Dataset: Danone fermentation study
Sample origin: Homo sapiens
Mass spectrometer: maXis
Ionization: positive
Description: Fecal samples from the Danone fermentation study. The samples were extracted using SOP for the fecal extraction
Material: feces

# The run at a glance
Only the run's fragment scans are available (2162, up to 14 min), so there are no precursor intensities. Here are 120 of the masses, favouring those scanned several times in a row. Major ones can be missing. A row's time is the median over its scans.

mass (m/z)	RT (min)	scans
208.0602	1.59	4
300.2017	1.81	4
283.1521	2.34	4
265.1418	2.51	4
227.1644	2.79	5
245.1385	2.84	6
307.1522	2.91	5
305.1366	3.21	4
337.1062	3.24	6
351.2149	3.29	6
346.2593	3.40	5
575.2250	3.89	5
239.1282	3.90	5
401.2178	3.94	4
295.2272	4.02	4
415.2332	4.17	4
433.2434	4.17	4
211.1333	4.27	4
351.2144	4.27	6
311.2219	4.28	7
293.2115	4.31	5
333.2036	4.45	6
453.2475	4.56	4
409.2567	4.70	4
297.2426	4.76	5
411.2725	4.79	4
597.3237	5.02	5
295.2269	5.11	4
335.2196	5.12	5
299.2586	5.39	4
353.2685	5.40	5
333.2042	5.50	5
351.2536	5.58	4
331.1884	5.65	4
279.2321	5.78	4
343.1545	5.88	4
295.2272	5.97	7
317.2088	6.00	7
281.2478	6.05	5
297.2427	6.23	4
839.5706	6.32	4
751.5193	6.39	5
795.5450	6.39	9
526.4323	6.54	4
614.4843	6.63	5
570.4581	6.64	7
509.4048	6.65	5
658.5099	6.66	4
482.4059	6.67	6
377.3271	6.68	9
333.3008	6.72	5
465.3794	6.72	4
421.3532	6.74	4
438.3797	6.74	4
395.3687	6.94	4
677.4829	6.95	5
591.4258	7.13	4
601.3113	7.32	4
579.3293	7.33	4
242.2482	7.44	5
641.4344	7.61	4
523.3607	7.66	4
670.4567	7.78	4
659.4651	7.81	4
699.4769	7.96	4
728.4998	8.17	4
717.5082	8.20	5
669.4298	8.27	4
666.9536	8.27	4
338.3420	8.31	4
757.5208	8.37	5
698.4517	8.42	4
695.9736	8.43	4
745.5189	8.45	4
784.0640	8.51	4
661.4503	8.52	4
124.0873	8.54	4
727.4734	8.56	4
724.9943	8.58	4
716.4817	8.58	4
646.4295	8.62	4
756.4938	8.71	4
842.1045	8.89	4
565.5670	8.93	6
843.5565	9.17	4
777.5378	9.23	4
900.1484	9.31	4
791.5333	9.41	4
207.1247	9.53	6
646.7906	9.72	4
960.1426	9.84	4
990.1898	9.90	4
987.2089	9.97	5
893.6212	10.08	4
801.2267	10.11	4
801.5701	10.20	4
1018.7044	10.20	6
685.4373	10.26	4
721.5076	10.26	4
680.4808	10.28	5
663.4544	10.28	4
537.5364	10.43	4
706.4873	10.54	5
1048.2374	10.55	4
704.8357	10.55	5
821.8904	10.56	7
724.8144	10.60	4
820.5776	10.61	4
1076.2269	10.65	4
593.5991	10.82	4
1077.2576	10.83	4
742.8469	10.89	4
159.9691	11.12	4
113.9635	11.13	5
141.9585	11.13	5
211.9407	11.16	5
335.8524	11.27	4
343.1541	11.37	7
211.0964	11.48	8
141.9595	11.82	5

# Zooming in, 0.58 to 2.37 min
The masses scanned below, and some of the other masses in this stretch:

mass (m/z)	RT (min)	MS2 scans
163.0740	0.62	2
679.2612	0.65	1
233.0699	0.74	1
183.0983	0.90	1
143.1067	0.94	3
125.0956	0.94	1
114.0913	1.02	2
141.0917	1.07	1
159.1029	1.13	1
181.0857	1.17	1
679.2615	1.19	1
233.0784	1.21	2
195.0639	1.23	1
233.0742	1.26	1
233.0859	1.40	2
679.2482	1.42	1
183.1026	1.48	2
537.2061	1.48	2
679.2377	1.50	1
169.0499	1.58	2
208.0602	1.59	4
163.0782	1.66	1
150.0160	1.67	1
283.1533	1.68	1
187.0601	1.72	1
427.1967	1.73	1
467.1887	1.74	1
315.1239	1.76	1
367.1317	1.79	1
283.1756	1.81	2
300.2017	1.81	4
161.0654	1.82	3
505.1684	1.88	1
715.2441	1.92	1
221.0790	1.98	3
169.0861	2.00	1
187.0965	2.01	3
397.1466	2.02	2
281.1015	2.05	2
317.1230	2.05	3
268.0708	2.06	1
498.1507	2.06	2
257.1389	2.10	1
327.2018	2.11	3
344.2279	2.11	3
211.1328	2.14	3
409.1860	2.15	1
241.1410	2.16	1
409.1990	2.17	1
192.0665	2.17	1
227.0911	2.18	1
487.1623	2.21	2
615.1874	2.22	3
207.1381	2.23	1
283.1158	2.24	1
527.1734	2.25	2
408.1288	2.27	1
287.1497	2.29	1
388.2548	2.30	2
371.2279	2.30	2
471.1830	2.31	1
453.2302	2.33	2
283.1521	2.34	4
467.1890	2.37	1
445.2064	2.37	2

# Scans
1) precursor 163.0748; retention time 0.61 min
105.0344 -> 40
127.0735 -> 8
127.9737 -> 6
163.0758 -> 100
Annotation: C10H11O2+; most likely C10H10O2 as [M+H]+. No structure assigned.
Fragment ions: 105.0344: C7H5O+ (loss of C3H6O); 163.0758: C10H11O2+ (precursor)
Ranked candidates for C10H10O2 [M+H]+: Allyl benzoate, C=CCOC(=O)c1ccccc1 0.34; Benzoylacetone, CC(=O)CC(=O)c1ccccc1 0.08; 1-(7-methoxycyclohepta-1,3,4,6-tetraen-1-yl)ethanone, COC1=CC=C=CC=C1C(C)=O 0.05; not listed 0.53

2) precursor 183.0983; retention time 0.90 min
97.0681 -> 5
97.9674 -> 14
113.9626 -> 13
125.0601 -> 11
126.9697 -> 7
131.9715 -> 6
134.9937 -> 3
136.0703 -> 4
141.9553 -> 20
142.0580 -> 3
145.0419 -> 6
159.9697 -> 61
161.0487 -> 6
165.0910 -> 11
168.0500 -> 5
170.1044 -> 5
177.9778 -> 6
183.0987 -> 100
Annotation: Reads as inorganic or metal-containing ion.

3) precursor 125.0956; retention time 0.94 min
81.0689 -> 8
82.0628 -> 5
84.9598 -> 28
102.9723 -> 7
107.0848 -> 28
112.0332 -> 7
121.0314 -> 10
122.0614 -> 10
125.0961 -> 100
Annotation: Best ion formula, uncertain: C8H13O+.

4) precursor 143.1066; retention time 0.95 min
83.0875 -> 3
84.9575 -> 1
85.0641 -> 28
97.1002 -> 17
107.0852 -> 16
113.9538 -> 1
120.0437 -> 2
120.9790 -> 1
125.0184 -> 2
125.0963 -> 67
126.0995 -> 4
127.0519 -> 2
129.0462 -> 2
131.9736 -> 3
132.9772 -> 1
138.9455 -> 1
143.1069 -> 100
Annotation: C8H15O2+; most likely C8H14O2 as [M+H]+. No structure assigned. A better scan would help confirm this.
Fragment ions: 85.0641: C5H9O+ (loss of C3H6O); 97.1002: C7H13+ (loss of CH2O2); 107.0852: C8H11+ (loss of 2 H2O); 125.0963: C8H13O+ (loss of H2O); 143.1069: C8H15O2+ (precursor)

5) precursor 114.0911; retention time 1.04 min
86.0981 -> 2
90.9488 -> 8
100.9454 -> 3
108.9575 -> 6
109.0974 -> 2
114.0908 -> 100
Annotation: Best ion formula, uncertain: C6H12NO+.

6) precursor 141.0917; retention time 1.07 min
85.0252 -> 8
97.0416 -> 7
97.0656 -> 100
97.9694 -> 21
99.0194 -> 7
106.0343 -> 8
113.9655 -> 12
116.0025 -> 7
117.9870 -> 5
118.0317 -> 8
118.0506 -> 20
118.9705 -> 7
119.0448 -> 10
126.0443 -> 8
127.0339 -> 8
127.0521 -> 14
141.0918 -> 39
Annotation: Best ion formula, uncertain: C8H13O2+. A better scan would help confirm this.
Fragment ions: 97.0656: C6H9O+ (loss of C2H4O); 141.0918: C8H13O2+ (precursor)

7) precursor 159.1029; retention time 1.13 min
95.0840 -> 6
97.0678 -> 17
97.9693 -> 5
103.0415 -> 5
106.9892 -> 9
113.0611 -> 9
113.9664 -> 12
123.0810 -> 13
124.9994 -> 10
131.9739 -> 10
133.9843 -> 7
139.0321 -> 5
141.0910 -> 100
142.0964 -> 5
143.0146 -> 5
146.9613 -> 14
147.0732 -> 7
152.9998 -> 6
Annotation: C8H15O3+; most likely C8H14O3 as [M+H]+. No structure assigned. A better scan would help confirm this.
Fragment ions: 123.0810: C8H11O+ (loss of 2 H2O); 141.0910: C8H13O2+ (loss of H2O)

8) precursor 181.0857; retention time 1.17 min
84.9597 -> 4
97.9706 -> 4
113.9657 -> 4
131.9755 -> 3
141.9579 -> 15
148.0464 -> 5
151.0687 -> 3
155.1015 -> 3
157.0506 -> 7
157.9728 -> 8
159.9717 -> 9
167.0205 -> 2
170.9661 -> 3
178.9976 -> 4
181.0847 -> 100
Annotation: Appears at about the same time as scan 7, and together they fit one molecule, C8H14O3, as [M+H]+ there and [M+Na]+ here. From this scan alone: Best ion formula, uncertain: C10H13O3+. A better scan would help confirm this.

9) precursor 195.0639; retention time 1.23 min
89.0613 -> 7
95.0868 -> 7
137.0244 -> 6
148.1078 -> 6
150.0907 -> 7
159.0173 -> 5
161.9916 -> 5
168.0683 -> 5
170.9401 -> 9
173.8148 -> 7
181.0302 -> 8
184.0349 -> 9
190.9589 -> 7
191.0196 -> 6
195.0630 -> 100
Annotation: Best ion formula, uncertain: C8H12NaO4+. A better scan would help confirm this.

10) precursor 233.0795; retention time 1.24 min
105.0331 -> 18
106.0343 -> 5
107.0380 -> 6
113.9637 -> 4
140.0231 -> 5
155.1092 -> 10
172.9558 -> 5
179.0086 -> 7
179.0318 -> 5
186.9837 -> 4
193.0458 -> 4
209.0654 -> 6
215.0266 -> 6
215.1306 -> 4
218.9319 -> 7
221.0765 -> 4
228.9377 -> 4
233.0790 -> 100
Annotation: Best ion formula, uncertain: C11H14NaO4+. A better scan would help confirm this.

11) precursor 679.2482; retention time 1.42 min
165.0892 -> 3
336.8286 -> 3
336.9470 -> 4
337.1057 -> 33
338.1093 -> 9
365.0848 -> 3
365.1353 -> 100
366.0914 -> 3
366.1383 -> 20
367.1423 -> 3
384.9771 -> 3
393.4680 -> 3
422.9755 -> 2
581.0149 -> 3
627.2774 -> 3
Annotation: Best ion formula, uncertain: C35H35N8O5S+. A better scan would help confirm this.
Ranked candidates for C35H34N8O5S [M+H]+: [C-]#[N+]C(=Cc1cc2c(s1)-c1ccc(N(C)CCOC(=O)NCc3ccc(COc4nc(N)nc5nc[nH]c45)cc3)cc1C2(C)C)C(=O)OC 0.19; COC(=O)C(C#N)=Cc1cc2c(s1)-c1ccc(N(C)CCOC(=O)NCc3ccc(COc4nc(N)nc5nc[nH]c45)cc3)cc1C2(C)C 0.07; not listed 0.74

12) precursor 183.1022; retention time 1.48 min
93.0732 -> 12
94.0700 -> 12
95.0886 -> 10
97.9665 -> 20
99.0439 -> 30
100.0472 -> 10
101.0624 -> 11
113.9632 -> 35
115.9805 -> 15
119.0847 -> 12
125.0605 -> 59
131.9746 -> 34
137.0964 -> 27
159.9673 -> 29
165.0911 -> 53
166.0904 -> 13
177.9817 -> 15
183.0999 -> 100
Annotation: Neutral losses: H2O to 165.0911, CH2O2 to 137.0964. Fragments with one fitting formula: 125.0605 C7H9O2+. Formula: undetermined. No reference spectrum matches.

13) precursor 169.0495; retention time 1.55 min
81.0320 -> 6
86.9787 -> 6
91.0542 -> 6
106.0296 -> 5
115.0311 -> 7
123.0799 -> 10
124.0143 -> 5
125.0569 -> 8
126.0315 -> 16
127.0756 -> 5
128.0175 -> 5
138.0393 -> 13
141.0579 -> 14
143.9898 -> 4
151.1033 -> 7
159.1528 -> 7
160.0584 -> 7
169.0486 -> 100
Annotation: C8H9O4+; most likely C8H8O4 as [M+H]+. No structure assigned.

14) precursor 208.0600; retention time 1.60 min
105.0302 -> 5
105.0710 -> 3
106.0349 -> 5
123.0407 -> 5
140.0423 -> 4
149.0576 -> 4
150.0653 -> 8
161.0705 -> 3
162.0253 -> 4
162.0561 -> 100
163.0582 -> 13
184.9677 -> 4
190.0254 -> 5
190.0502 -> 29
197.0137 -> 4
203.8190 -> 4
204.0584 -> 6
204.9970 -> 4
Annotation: C10H10NO4+; most likely C10H9NO4 as [M+H]+. No structure assigned. A better scan would help confirm this.
Fragment ions: 162.0561: C9H8NO2+ (loss of CH2O2); 190.0502: C10H8NO3+ (loss of H2O)

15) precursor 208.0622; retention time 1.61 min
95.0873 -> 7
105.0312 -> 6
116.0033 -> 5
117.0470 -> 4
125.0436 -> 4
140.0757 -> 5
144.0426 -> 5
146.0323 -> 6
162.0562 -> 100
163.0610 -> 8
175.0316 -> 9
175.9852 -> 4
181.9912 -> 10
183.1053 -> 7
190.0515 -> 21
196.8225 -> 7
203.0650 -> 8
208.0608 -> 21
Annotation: Best ion formula, uncertain: C10H10NO4+. A better scan would help confirm this.

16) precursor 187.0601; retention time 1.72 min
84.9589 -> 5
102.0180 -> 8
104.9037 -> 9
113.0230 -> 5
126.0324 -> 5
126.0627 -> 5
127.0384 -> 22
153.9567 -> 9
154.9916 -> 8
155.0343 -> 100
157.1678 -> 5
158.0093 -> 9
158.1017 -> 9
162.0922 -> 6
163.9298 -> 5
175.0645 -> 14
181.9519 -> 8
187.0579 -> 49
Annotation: C8H11O5+; most likely C8H10O5 as [M+H]+. No structure assigned.
Fragment ions: 113.0230: C5H5O3+ (loss of C3H6O2); 127.0384: C6H7O3+ (loss of C2H4O2); 155.0343: C7H7O4+ (loss of CH4O); 187.0579: C8H11O5+ (precursor)

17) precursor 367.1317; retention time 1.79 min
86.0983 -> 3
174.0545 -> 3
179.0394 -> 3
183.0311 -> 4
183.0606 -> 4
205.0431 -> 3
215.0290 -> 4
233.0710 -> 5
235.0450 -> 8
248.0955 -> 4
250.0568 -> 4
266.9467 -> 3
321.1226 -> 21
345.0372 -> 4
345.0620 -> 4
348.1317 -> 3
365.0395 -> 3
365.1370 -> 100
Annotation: Best ion formula, uncertain: C17H23N2O5S+. Another ion of the same compound would help confirm this. Much of the strong signal is not assigned to this ion.

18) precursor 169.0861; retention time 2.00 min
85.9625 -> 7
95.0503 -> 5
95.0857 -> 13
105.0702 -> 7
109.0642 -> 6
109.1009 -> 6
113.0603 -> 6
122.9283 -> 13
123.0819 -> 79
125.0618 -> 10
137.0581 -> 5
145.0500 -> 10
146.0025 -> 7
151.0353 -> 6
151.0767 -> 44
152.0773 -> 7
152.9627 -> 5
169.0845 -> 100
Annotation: Ion formula C9H13O3+; adduct and structure open. A better scan would help confirm this.

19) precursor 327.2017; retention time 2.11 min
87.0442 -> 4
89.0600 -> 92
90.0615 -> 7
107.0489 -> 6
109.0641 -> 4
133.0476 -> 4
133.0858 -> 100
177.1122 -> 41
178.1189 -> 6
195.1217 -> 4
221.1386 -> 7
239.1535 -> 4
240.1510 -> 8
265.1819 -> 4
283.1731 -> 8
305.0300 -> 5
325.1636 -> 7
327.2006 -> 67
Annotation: Ion formula C14H31O8+; adduct and structure open. Class: Organooxygen compounds.
Fragment ions: 89.0600: C4H9O2+; 107.0489: C7H7O+; 133.0858: C6H13O3+; 177.1122: C8H17O4+; 221.1386: C10H21O5+; 283.1731: C12H27O7+ (loss of C2H4O); 327.2006: C14H31O8+ (precursor)

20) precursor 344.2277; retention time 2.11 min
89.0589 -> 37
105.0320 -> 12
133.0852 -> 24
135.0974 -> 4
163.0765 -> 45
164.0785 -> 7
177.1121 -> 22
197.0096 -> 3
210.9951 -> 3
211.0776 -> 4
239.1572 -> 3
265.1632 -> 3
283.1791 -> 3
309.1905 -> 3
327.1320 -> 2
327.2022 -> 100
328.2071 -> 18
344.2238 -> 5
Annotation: C14H30O8, seen as [M+NH4]+; assigned to heptaethylene glycol, OCCOCCOCCOCCOCCOCCOCCO. Class: Organooxygen compounds.
Fragment ions: 89.0589: C4H9O2+ (piece *CCOCCO); 133.0852: C6H13O3+ (piece *CCOCCOCCO); 163.0765: C10H11O2+; 177.1121: C8H17O4+ (piece *CCOCCOCCOCCO); 327.2022: C14H31O8+ (loss of NH3); 344.2238: C14H34NO8+ (precursor)
Ranked candidates for C14H30O8 [M+NH4]+: heptaethylene glycol, OCCOCCOCCOCCOCCOCCOCCO 0.91; not listed 0.09

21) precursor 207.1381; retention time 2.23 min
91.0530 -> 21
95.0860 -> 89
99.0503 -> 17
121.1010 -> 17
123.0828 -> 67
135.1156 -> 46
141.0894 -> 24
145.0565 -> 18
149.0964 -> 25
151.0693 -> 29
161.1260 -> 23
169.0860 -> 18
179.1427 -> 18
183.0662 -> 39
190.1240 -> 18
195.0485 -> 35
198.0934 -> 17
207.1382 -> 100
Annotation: Ion formula C13H19O2+; adduct and structure open. Much of the strong signal is not assigned to this ion.

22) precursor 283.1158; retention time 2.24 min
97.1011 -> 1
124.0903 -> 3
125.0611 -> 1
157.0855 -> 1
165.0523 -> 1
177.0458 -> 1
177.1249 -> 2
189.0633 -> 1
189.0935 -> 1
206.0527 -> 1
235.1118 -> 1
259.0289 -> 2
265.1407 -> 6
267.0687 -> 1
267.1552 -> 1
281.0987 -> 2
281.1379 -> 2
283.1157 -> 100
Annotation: Neutral losses: CH4S to 235.1118. Fragments with one fitting formula: 97.1011 C7H13+. Formula: undetermined. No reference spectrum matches.

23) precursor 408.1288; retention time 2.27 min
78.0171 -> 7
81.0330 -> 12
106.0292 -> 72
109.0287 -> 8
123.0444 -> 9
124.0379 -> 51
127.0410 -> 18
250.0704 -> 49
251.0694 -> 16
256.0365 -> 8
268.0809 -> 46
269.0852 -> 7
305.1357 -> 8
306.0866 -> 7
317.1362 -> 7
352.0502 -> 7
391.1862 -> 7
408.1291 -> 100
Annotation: Best ion formula, uncertain: C19H22NO9+.
Fragment ions: 81.0330: C5H5O+; 106.0292: C6H4NO+; 109.0287: C6H5O2+; 123.0444: C7H7O2+; 127.0410: C9H5N+•; 250.0704: C12H12NO5+; 251.0694: C16H11O3+; 256.0365: C14H8O5+•; 268.0809: C12H14NO6+; 317.1362: C18H21O5+ (loss of CHNO4); 408.1291: C19H22NO9+ (precursor)

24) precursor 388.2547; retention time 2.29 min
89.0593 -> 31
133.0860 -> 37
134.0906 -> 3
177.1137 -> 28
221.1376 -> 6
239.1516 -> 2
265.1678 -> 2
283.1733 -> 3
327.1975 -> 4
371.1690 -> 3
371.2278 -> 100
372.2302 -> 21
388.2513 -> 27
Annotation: Ion formula C16H38NO9+; adduct and structure open.
Fragment ions: 89.0593: C4H9O2+; 133.0860: C6H13O3+; 177.1137: C11H15NO+•; 371.2278: C16H35O9+ (loss of NH3); 388.2513: C16H38NO9+ (precursor)

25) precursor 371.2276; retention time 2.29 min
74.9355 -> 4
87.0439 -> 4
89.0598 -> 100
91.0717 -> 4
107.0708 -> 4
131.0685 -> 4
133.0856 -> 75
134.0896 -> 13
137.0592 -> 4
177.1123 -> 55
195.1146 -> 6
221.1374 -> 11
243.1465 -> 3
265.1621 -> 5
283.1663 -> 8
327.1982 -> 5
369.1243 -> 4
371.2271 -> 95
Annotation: [M+H]+ of C16H34O9, probably Octaethylene glycol, OCCOCCOCCOCCOCCOCCOCCOCCO.
Fragment ions: 87.0439: C4H7O2+; 89.0598: C4H9O2+ (piece *CCOCCO); 107.0708: C4H11O3+ (piece *OCCOCCO); 133.0856: C6H13O3+ (piece *CCOCCOCCO); 177.1123: C8H17O4+ (piece *CCOCCOCCOCCO); 221.1374: C10H21O5+ (piece *CCOCCOCCOCCOCCO); 371.2271: C16H35O9+ (precursor)
Ranked candidates for C16H34O9 [M+H]+: Octaethylene glycol, OCCOCCOCCOCCOCCOCCOCCOCCO 0.88; not listed 0.12

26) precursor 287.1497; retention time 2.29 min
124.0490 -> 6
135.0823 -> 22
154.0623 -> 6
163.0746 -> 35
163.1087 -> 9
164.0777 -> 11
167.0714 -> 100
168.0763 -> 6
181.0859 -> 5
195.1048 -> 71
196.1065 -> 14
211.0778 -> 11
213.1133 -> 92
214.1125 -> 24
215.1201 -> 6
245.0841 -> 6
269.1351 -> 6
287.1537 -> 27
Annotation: Tentatively COc1cc(CCCO)cc(OC)c1OC(CO)CO (C14H22O6, [M+H]+). A better scan would help confirm this.
Fragment ions: 167.0714: C9H11O3+; 181.0859: C10H13O3+; 213.1133: C11H17O4+ (loss of C3H6O2)
Ranked candidates for C14H22O6 [M+H]+: COc1cc(CCCO)cc(OC)c1OC(CO)CO 0.62; not listed 0.38

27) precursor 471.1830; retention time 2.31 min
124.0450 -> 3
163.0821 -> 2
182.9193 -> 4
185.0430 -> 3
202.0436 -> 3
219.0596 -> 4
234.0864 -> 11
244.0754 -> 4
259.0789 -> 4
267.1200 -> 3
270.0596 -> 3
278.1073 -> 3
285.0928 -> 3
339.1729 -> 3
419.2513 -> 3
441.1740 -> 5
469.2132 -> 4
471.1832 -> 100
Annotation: Best ion formula, uncertain: C20H32NaO11+. The call may need more than this one scan.

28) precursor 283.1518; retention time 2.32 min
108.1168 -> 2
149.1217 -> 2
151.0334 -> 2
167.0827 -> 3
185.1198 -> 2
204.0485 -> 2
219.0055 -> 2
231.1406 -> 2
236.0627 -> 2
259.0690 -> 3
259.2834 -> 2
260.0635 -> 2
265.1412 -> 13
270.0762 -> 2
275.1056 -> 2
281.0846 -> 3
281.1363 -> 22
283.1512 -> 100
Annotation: Neutral losses: H2O to 265.1412. Formula: undetermined. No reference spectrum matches.

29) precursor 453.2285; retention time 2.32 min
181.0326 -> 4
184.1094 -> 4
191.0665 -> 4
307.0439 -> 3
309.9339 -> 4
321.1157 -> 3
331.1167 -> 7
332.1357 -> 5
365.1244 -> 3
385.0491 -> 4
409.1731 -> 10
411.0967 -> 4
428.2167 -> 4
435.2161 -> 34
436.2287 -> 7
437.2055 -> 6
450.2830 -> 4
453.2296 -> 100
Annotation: Neutral losses: H2O to 435.2161. Formula: undetermined. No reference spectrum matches.

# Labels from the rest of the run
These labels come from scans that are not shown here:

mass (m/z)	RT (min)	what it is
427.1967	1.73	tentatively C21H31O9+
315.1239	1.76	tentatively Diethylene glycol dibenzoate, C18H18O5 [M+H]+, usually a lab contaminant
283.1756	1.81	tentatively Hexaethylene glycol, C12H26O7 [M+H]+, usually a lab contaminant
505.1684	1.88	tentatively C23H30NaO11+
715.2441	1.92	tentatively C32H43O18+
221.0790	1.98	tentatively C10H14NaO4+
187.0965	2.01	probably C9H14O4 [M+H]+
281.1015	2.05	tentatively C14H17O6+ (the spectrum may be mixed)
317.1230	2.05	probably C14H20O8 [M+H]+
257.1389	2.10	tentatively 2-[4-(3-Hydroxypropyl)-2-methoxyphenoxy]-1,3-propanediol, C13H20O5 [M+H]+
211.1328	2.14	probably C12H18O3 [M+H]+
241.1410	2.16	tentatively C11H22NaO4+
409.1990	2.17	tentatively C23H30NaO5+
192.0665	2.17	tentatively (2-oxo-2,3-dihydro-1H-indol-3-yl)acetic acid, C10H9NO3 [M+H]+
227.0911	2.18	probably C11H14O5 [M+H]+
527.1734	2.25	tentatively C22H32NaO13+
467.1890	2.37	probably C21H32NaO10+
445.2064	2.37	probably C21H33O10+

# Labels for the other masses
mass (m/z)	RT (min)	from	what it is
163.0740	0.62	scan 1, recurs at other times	probably C10H10O2 [M+H]+ (perhaps background, or a peak's tail)
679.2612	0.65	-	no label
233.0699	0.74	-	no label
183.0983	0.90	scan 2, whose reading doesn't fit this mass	no label
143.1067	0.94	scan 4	probably C8H14O2 [M+H]+
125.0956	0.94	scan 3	tentatively C8H13O+
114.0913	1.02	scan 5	tentatively C6H12NO+
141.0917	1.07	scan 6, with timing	probably [M+H-H2O]+ of the molecule that gives 159.1029 (C8H14O3)
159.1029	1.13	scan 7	probably C8H14O3 [M+H]+
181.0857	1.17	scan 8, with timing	tentatively C10H13O3+, though it may just be [M+Na]+ of the molecule that gives 159.1029 (C8H14O3)
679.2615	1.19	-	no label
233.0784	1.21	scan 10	tentatively C11H14NaO4+
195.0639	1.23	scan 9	tentatively C8H12NaO4+
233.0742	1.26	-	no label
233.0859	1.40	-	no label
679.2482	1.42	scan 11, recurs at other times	tentatively C35H35N8O5S+ (perhaps background, or a peak's tail)
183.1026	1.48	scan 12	no label
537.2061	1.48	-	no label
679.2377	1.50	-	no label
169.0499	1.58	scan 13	probably C8H8O4 [M+H]+
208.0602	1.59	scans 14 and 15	probably C10H9NO4 [M+H]+
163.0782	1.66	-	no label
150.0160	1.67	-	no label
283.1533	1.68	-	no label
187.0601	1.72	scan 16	probably C8H10O5 [M+H]+
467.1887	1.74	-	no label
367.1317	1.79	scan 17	tentatively C17H23N2O5S+ (the spectrum may be mixed)
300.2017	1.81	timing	probably [M+NH4]+ of the molecule that gives 283.1756 (tentatively Hexaethylene glycol), usually a lab contaminant
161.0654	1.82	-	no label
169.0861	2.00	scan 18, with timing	probably [M+H-H2O]+ of the molecule that gives 187.0965 (C9H14O4)
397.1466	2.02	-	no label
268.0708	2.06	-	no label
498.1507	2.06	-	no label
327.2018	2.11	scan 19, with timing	probably [M+H]+ of the molecule that gives 344.2279 (heptaethylene glycol), usually a lab contaminant
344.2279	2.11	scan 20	heptaethylene glycol, C14H30O8 [M+NH4]+, usually a lab contaminant
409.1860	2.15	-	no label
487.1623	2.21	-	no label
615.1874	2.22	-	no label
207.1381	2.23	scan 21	probably C13H19O2+ (the spectrum may be mixed)
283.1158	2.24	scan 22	no label
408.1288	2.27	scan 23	tentatively C19H22NO9+
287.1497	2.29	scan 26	tentatively COc1cc(CCCO)cc(OC)c1OC(CO)CO, C14H22O6 [M+H]+
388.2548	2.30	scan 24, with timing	probably [M+NH4]+ of the molecule that gives 371.2279 (likely Octaethylene glycol), usually a lab contaminant
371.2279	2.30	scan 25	likely Octaethylene glycol, C16H34O9 [M+H]+, usually a lab contaminant
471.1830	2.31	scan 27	tentatively C20H32NaO11+
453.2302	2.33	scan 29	no label
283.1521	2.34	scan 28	no label

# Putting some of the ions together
- At 1.13 min, 2 masses probably come from one molecule, C8H14O3: 159.1029 [M+H]+ and 141.0917 [M+H-H2O]+.
- At 1.81 min, 2 masses probably come from one molecule, tentatively Hexaethylene glycol (C12H26O7), usually a lab contaminant: 283.1756 [M+H]+ and 300.2017 [M+NH4]+.
- At 2.01 min, 2 masses probably come from one molecule, C9H14O4: 187.0965 [M+H]+ and 169.0861 [M+H-H2O]+.
- At 2.11 min, 2 masses probably come from one molecule, heptaethylene glycol (C14H30O8), usually a lab contaminant: 344.2279 [M+NH4]+ and 327.2018 [M+H]+.
- At 2.30 min, 2 masses probably come from one molecule, likely Octaethylene glycol (C16H34O9), usually a lab contaminant: 371.2279 [M+H]+ and 388.2548 [M+NH4]+.